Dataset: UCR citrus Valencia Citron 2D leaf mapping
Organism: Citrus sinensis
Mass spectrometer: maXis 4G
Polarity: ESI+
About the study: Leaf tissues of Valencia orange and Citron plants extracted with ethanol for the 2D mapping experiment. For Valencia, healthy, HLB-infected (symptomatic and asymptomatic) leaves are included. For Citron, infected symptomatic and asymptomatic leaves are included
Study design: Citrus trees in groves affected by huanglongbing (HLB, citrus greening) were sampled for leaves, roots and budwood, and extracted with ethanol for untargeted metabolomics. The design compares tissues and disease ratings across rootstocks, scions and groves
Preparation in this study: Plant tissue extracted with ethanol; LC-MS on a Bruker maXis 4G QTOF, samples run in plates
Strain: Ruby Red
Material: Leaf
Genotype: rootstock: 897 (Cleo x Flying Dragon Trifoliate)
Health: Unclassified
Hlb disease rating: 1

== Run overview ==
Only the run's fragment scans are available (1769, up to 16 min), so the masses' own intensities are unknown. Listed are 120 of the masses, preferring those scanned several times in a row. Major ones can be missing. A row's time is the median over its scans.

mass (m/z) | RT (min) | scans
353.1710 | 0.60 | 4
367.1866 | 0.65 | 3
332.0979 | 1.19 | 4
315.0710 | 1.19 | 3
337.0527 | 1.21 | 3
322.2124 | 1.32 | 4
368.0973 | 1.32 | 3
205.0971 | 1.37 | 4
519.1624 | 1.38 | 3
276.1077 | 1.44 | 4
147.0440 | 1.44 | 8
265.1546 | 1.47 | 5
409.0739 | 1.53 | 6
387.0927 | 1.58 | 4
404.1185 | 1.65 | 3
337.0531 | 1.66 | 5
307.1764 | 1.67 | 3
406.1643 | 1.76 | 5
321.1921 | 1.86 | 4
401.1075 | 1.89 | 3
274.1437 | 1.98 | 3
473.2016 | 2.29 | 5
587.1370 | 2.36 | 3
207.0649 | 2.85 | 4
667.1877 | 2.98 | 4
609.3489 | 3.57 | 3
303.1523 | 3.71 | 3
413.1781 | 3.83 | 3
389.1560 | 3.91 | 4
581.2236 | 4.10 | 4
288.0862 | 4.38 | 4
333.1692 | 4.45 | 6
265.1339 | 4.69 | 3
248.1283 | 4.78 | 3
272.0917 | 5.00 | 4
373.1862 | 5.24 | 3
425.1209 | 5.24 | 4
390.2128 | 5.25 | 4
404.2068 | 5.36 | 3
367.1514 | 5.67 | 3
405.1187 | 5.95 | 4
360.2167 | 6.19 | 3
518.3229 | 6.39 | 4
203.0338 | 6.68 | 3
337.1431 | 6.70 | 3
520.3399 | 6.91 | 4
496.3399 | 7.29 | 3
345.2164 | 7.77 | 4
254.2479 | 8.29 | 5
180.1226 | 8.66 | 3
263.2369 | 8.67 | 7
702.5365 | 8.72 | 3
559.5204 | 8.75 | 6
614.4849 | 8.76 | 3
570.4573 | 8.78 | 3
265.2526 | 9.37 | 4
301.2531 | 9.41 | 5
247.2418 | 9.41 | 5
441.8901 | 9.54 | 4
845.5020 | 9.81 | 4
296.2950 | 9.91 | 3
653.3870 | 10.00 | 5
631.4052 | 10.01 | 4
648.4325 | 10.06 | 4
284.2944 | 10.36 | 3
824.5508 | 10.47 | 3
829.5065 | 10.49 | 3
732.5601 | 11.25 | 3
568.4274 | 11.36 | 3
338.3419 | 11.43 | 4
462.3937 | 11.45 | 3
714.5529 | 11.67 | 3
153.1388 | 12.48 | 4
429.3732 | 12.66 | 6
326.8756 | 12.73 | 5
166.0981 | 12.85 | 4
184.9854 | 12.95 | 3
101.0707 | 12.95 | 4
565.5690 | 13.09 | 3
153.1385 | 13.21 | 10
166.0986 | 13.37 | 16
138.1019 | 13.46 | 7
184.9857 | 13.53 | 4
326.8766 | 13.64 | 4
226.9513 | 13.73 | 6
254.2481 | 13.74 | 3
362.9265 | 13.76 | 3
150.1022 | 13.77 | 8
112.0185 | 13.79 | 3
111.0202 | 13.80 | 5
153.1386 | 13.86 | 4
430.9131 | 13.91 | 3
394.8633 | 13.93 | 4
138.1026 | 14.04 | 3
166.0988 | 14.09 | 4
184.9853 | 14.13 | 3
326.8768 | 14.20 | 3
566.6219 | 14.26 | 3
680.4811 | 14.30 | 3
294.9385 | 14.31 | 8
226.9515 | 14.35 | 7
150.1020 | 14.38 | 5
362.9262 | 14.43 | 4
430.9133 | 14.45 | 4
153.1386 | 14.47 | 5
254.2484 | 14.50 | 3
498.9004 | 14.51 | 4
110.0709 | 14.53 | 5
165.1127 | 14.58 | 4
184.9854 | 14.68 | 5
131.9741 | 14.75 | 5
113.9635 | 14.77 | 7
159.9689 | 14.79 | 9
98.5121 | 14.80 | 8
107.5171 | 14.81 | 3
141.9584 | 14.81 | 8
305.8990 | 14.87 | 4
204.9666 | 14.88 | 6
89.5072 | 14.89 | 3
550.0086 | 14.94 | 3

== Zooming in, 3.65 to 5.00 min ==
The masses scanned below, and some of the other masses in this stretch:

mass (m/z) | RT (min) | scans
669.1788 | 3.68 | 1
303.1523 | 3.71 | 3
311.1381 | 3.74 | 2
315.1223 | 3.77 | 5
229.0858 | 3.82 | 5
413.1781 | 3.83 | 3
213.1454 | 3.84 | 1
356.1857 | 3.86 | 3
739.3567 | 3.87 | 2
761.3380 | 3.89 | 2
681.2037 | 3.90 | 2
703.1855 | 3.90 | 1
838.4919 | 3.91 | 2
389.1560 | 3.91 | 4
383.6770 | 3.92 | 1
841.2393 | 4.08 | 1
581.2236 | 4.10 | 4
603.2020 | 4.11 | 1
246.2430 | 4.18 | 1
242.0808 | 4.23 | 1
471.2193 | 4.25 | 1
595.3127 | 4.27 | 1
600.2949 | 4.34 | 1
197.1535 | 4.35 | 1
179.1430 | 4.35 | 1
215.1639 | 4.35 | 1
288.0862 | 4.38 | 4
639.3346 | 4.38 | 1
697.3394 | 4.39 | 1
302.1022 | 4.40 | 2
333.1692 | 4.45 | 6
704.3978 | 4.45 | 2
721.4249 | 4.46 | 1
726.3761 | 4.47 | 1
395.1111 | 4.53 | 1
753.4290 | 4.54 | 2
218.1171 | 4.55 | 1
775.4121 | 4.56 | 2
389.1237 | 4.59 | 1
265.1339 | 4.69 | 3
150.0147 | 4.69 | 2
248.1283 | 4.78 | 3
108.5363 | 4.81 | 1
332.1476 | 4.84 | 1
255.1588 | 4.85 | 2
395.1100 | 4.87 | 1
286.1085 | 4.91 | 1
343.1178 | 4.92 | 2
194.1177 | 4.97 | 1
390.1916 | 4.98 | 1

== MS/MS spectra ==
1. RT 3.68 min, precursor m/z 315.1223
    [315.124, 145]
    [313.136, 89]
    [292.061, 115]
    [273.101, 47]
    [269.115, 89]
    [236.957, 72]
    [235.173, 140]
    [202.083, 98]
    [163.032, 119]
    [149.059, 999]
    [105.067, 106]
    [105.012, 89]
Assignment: Best ion formula, uncertain: C18H19O5+. Confidence 0.68.
Possible structures for C18H18O5 [M+H]+ (probability): Diethylene glycol dibenzoate, O=C(OCCOCCOC(=O)c1ccccc1)c1ccccc1 0.14; other 0.86
Peaks: 315.124 C18H19O5+ precursor; 269.115 C17H17O3+ (loss of CH2O2); 149.059 C9H9O2+ (loss of C9H10O3)

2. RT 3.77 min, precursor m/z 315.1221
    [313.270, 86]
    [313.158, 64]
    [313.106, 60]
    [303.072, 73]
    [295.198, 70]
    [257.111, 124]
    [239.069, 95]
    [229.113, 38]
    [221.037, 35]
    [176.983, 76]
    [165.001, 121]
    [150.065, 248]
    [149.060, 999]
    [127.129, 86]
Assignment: Tentatively Diethylene glycol dibenzoate, O=C(OCCOCCOC(=O)c1ccccc1)c1ccccc1 or a related isomer (C18H18O5, [M+H]+). This scan alone may not settle the call. Confidence 0.60.
Possible structures for C18H18O5 [M+H]+ (probability): Diethylene glycol dibenzoate, O=C(OCCOCCOC(=O)c1ccccc1)c1ccccc1 0.35; other 0.65
Peaks: 239.069 C15H11O3+ (loss of C3H8O2); 149.060 C9H9O2+ (loss of C9H10O3)

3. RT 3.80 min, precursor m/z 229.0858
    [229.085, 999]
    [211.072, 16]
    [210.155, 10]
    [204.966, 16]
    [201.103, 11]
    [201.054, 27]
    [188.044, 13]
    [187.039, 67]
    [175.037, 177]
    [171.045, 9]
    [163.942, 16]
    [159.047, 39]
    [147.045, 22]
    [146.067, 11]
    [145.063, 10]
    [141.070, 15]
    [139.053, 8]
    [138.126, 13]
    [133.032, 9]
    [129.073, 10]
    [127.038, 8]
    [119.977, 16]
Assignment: Likely formula C14H12O3 ([M+H]+, ion C14H13O3+).

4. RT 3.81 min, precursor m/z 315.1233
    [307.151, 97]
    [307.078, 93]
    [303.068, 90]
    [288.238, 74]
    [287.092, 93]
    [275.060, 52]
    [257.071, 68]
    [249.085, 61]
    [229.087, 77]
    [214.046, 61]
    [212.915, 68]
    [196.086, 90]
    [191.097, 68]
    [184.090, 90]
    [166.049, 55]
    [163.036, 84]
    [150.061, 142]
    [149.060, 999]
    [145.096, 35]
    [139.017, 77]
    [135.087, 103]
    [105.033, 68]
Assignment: Tentatively Diethylene glycol dibenzoate, O=C(OCCOCCOC(=O)c1ccccc1)c1ccccc1 (C18H18O5, [M+H]+). Confidence 0.56.
Possible structures for C18H18O5 [M+H]+ (probability): Diethylene glycol dibenzoate, O=C(OCCOCCOC(=O)c1ccccc1)c1ccccc1 0.56; other 0.44
Peaks: 287.092 C16H15O5+ (loss of C2H4); 229.087 C14H13O3+ (loss of C4H6O2); 149.060 C9H9O2+ (loss of C9H10O3); 105.033 C7H5O+

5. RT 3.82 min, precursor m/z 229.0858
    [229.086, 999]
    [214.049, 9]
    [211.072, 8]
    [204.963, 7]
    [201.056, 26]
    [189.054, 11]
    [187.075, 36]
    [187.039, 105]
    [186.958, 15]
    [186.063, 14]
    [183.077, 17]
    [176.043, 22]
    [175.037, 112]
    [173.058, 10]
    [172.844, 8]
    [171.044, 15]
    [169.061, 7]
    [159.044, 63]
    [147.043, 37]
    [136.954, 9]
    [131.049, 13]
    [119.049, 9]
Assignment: Likely formula C14H12O3 ([M+H]+, ion C14H13O3+). Confidence 0.94.
Possible structures for C14H12O3 [M+H]+ (probability): Seselin, CC1(C)C=Cc2c(ccc3ccc(=O)oc23)O1 0.19; Xanthyletin, CC1(C)C=Cc2cc3ccc(=O)oc3cc2O1 0.11; other 0.70
Peaks: 229.086 C14H13O3+ precursor; 201.056 C12H9O3+ (loss of C2H4); 189.054 C11H9O3+ (loss of C3H4); 187.075 C12H11O2+ (loss of C2H2O); 187.039 C11H7O3+ (loss of C3H6); 173.058 C11H9O2+ (loss of C3H4O); 171.044 C11H7O2+ (loss of C3H6O); 159.044 C10H7O2+ (loss of C4H6O); 147.043 C9H7O2+ (loss of C5H6O); 131.049 C9H7O+ (loss of C5H6O2); 119.049 C8H7O+ (loss of C6H6O2)

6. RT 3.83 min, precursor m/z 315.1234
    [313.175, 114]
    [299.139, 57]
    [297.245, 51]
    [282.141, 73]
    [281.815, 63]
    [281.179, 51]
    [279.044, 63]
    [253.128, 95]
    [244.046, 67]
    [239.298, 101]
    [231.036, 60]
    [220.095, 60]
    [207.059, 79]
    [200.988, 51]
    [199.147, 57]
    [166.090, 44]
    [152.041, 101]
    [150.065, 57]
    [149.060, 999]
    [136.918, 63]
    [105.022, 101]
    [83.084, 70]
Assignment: Tentatively Diethylene glycol dibenzoate, O=C(OCCOCCOC(=O)c1ccccc1)c1ccccc1 or a related isomer (C18H18O5, [M+H]+). This scan alone may not settle the call. Confidence 0.67.
Possible structures for C18H18O5 [M+H]+ (probability): Diethylene glycol dibenzoate, O=C(OCCOCCOC(=O)c1ccccc1)c1ccccc1 0.31; other 0.69
Peaks: 199.147 C15H19+ (loss of C3O5); 149.060 C9H9O2+ (loss of C9H10O3); 83.084 C6H11+

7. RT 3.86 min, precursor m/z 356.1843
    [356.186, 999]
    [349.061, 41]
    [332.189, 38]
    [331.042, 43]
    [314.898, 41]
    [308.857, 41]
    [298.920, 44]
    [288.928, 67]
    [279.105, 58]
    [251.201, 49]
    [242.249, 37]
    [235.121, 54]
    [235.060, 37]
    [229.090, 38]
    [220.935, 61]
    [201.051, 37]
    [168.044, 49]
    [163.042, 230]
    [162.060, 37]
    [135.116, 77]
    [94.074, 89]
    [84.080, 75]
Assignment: Best ion formula, uncertain: C21H26NO4+. This scan alone may not settle the call.

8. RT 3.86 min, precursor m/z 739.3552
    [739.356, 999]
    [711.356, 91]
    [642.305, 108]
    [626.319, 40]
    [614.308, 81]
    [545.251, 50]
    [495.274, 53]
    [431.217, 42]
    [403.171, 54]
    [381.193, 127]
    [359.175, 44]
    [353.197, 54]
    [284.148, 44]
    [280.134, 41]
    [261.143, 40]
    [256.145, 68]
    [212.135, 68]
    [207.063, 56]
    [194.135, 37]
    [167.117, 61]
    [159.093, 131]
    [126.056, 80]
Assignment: Neutral losses: CO to 711.356. Small ions: 126.056 C6H8NO2+.

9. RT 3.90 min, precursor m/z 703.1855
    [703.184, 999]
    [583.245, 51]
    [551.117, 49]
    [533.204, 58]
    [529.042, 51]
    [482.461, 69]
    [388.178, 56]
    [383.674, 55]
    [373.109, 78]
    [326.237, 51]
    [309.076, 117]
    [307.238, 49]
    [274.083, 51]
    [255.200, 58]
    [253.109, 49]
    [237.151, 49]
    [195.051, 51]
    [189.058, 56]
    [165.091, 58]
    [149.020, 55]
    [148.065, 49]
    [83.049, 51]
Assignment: Best ion formula, uncertain: C31H36NaO17+. This ion alone may not settle the call. Confidence 0.72.
Peaks: 703.184 C31H36NaO17+ precursor; 533.204 C27H33O11+ (loss of C4H3NaO6); 195.051 C6H11O7+; 165.091 C10H13O2+; 149.020 C6H6NaO3+; 83.049 C5H7O+

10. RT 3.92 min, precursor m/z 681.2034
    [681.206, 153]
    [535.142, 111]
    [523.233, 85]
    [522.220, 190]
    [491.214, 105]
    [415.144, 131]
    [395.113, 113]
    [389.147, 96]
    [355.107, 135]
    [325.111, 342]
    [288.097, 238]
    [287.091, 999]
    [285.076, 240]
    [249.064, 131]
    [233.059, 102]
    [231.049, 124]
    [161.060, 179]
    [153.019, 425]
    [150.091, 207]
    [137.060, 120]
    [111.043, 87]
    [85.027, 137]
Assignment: Best ion formula, uncertain: C31H37O17+. Confidence 0.73.
Peaks: 681.206 C31H37O17+ precursor; 535.142 C25H27O13+ (loss of C6H10O4); 415.144 C15H27O13+; 395.113 C22H19O7+; 325.111 C12H21O10+; 287.091 C16H15O5+; 285.076 C16H13O5+; 233.059 C16H9O2+; 231.049 C9H11O7+; 161.060 C10H9O2+; 153.019 C7H5O4+; 137.060 C8H9O2+; 111.043 C6H7O2+; 85.027 C4H5O2+

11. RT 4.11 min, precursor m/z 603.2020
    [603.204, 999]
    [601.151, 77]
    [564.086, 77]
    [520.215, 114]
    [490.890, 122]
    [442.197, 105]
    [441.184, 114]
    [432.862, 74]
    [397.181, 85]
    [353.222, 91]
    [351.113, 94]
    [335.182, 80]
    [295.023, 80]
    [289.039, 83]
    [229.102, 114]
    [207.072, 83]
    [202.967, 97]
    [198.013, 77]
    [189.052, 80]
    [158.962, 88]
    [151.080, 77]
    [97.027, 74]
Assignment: Best ion formula, uncertain: C28H36NaO13+. This ion alone may not settle the call. Confidence 0.82.
Peaks: 603.204 C28H36NaO13+ precursor; 441.184 C23H30NaO7+ (loss of C5H6O6); 351.113 C10H23O13+; 289.039 C7H13O12+; 189.052 C9H10NaO3+; 97.027 C3H6NaO2+

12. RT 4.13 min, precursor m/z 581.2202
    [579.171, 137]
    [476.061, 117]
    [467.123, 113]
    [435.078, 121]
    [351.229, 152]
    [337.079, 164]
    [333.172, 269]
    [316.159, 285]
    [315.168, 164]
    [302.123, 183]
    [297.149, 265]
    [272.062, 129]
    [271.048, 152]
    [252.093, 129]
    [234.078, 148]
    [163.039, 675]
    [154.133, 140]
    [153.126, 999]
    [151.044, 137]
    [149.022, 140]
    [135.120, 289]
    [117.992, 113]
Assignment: Ion formula C28H37O13+; adduct and structure open. This scan alone may not settle the call. Confidence 0.94.
Peaks: 351.229 C24H31O2+; 337.079 C12H17O11+; 297.149 C19H21O3+; 163.039 C9H7O3+; 153.126 C10H17O+; 149.022 C8H5O3+

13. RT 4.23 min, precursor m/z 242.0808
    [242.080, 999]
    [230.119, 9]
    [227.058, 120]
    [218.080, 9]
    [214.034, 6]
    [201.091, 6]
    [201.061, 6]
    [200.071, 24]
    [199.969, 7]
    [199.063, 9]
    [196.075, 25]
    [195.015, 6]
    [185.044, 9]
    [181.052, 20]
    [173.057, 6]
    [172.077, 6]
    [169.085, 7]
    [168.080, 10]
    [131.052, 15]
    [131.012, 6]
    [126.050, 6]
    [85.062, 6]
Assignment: Likely formula C14H11NO3 ([M+H]+, ion C14H12NO3+). Confidence 0.94. Likely class: Quinolines and derivatives.
Possible structures for C14H11NO3 [M+H]+ (probability): 1,3-dihydroxy-N-methylacridone, Cn1c2ccccc2c(=O)c2c(O)cc(O)cc21 0.49; 3,8-dihydroxy-5-methylphenanthridin-6-one, Cn1c(=O)c2cc(O)ccc2c2ccc(O)cc21 0.06; 1,3-dihydroxy-8-methyl-10H-acridin-9-one, Cc1cccc2[nH]c3cc(O)cc(O)c3c(=O)c12 0.05; other 0.40
Peaks: 242.080 C14H12NO3+ precursor; 200.071 C12H10NO2+ (loss of C2H2O); 196.075 C13H10NO+ (loss of CH2O2); 172.077 C11H10NO+ (loss of C3H2O2); 168.080 C12H10N+ (loss of C2H2O3)

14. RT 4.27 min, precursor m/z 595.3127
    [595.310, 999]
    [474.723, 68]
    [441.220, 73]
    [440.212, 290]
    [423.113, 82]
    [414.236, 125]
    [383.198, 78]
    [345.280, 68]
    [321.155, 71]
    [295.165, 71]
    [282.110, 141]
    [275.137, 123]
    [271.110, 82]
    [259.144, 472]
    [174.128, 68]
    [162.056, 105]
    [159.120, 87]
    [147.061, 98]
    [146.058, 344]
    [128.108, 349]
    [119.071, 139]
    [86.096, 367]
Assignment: Small ions: 174.128 C12H16N+, 128.108 C7H14NO+, 86.096 C5H12N+. Commonly read as 86.096 (leucine or isoleucine immonium), though other structures fit.

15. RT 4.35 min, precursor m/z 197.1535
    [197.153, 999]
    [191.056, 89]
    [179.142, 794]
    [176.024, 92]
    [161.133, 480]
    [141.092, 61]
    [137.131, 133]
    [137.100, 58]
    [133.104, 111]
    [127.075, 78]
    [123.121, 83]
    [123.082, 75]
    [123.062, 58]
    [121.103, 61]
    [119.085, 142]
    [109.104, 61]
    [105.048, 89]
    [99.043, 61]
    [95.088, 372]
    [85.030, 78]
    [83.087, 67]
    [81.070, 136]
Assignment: Ion formula C12H21O2+; adduct and structure open. Confidence 1.00.
Peaks: 197.153 C12H21O2+ precursor; 179.142 C12H19O+ (loss of H2O); 161.133 C12H17+ (loss of 2 H2O); 141.092 C8H13O2+ (loss of C4H8); 127.075 C7H11O2+ (loss of C5H10); 123.082 C8H11O+ (loss of C4H10O); 119.085 C9H11+; 99.043 C5H7O2+ (loss of C7H14); 85.030 C4H5O2+ (loss of C8H16); 83.087 C6H11+ (loss of C6H10O2); 81.070 C6H9+ (loss of C6H12O2)

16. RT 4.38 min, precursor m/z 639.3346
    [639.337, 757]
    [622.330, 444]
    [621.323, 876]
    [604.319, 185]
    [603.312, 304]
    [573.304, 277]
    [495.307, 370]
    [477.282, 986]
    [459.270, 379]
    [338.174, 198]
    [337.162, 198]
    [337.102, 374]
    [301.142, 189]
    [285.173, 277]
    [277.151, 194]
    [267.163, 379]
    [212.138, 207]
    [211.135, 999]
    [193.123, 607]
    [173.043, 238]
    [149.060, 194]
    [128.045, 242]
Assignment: Neutral losses: H2O to 621.323, 2 H2O to 603.312, C6H10O5 to 477.282, C6H12O6 to 459.270.

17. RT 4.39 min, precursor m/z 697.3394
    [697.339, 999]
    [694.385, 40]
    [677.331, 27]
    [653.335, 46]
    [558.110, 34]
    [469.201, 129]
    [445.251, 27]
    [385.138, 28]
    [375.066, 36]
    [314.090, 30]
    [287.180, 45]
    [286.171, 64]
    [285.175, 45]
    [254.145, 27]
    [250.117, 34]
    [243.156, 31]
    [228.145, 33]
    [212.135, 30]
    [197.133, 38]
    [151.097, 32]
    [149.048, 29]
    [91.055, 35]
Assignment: Neutral losses: HF to 677.331. Small ions: 91.055 C7H7+. Commonly read as 91.055 (benzyl or tropylium), though other structures fit.

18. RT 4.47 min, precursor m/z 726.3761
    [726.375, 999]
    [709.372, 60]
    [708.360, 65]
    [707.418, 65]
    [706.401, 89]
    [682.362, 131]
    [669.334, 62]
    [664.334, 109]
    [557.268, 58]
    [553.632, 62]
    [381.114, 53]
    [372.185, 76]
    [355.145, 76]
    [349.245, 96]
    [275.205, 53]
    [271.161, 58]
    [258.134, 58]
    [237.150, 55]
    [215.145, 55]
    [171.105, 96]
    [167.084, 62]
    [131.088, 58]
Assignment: Likely formula C34H53N7O9 ([M+Na]+, ion C34H53N7NaO9+). This ion alone may not settle the call. Confidence 0.77.
Peaks: 726.375 C34H53N7NaO9+ precursor; 664.334 C33H47N5NaO8+ (loss of CH6N2O)

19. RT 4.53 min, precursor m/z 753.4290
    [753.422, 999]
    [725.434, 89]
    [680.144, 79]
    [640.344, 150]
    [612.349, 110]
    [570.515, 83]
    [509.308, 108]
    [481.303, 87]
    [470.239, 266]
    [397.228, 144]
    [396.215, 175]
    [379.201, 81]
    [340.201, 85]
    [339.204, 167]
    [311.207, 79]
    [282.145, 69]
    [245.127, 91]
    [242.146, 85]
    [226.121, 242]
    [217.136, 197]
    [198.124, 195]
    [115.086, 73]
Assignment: Likely formula C38H56N8O8 ([M+H]+, ion C38H57N8O8+). Confidence 0.90. Likely class: Carboxylic acids and derivatives. This scan alone may not settle the call.
Peaks: 753.422 C38H57N8O8+ precursor; 725.434 C37H57N8O7+ (loss of CO); 340.201 C20H26N3O2+; 242.146 C6H20N5O5+; 198.124 C9H16N3O2+; 115.086 C5H11N2O+

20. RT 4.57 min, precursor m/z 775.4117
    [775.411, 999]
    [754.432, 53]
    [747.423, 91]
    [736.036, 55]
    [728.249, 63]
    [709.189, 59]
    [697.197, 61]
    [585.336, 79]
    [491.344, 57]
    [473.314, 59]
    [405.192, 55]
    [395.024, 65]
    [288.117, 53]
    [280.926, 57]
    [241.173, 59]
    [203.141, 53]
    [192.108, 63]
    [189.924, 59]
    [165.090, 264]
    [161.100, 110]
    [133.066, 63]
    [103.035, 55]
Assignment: Comes out with scan 19, and together they fit one molecule, C38H56N8O8, as [M+H]+ there and [M+Na]+ here. So this ion is probably C38H56N8NaO8+.
Peaks: 775.411 C38H56N8NaO8+ precursor; 192.108 C5H14N5O3+; 165.090 C10H13O2+; 133.066 C9H9O+

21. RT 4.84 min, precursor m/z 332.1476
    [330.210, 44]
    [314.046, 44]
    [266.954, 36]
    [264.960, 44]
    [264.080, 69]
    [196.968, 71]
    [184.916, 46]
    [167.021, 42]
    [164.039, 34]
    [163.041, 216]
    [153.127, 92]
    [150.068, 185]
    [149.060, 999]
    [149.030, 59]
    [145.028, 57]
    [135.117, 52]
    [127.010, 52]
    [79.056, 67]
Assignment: Ion formula C18H22NO5+; adduct and structure open. Confidence 0.98.
Peaks: 153.127 C10H17O+ (loss of C8H5NO4); 149.060 C9H9O2+ (loss of C9H13NO3); 145.028 C9H5O2+ (loss of C9H17NO3); 135.117 C10H15+ (loss of C8H7NO5)

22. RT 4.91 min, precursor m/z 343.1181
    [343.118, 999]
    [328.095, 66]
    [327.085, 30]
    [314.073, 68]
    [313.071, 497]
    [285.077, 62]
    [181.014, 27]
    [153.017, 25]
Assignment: C19H18O6, [M+H]+: 6-Demethoxytangeretin or an isomer (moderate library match). COc1ccc(-c2cc(=O)c3c(OC)cc(OC)c(OC)c3o2)cc1.
Peaks: 343.118 C19H19O6+ precursor; 327.085 C18H15O6+ (loss of CH4); 313.071 C17H13O6+ (loss of C2H6); 285.077 C16H13O5+ (loss of C3H6O); 181.014 C8H5O5+ (loss of C11H14O); 153.017 C7H5O4+ (loss of C12H14O2)

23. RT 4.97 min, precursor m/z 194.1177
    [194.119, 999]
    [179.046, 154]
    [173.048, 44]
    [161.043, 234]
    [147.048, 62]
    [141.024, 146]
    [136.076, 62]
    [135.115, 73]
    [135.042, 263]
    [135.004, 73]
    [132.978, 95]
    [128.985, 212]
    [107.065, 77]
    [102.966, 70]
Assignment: Best ion formula, uncertain: C11H16NO2+. This scan alone may not settle the call.

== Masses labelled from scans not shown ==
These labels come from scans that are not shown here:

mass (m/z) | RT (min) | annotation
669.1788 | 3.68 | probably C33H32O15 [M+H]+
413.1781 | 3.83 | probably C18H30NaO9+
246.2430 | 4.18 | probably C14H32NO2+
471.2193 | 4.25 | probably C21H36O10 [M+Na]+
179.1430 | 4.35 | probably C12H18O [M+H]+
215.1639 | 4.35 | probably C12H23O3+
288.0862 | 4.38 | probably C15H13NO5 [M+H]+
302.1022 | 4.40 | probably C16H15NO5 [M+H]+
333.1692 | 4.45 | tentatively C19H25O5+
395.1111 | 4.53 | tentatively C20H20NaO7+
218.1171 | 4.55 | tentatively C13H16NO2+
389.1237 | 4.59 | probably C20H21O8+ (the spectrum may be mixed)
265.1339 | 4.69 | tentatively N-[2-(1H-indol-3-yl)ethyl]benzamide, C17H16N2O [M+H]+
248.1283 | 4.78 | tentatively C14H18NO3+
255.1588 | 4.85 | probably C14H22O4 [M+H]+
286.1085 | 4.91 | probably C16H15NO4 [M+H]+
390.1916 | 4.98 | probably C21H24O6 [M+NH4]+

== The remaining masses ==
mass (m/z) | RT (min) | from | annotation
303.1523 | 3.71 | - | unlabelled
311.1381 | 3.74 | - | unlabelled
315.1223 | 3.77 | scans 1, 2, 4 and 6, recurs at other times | tentatively Diethylene glycol dibenzoate or an isomer, C18H18O5 [M+H]+, usually a lab contaminant (perhaps background, or a peak's tail)
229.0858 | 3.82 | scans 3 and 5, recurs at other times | probably C14H12O3 [M+H]+ (perhaps background, or a peak's tail)
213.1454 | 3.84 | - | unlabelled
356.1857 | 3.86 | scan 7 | tentatively C21H26NO4+
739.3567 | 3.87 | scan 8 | unlabelled
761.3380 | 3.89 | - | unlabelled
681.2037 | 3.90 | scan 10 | tentatively C31H37O17+
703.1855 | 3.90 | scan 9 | tentatively C31H36NaO17+
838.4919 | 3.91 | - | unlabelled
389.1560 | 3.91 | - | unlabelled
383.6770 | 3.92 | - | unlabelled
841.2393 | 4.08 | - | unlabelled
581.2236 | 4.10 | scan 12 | probably C28H37O13+
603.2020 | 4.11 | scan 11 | tentatively C28H36NaO13+
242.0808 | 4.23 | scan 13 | probably C14H11NO3 [M+H]+
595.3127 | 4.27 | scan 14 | unlabelled
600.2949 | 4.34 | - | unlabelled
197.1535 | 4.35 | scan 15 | C12H21O2+
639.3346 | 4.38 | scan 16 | unlabelled
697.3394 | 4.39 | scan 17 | unlabelled
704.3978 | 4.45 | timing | probably [M+H]+ of the molecule that gives 726.3761 (C34H53N7O9)
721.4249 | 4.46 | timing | probably [M+NH4]+ of the molecule that gives 726.3761 (C34H53N7O9)
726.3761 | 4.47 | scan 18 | probably C34H53N7O9 [M+Na]+
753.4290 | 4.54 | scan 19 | probably C38H56N8O8 [M+H]+
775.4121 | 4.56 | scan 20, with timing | probably [M+Na]+ of the molecule that gives 753.4290 (C38H56N8O8)
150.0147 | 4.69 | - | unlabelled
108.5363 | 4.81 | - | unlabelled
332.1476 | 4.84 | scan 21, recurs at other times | C18H22NO5+ (perhaps background, or a peak's tail)
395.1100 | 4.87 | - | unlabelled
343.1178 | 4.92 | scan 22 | tentatively 6-Demethoxytangeretin or an isomer, C19H18O6 [M+H]+
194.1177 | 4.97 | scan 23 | tentatively C11H16NO2+

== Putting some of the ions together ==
- At 4.47 min, 3 masses probably come from one molecule, C34H53N7O9: 726.3761 [M+Na]+, 704.3978 [M+H]+ and 721.4249 [M+NH4]+.
- At 4.54 min, 2 masses probably come from one molecule, C38H56N8O8: 753.4290 [M+H]+ and 775.4121 [M+Na]+.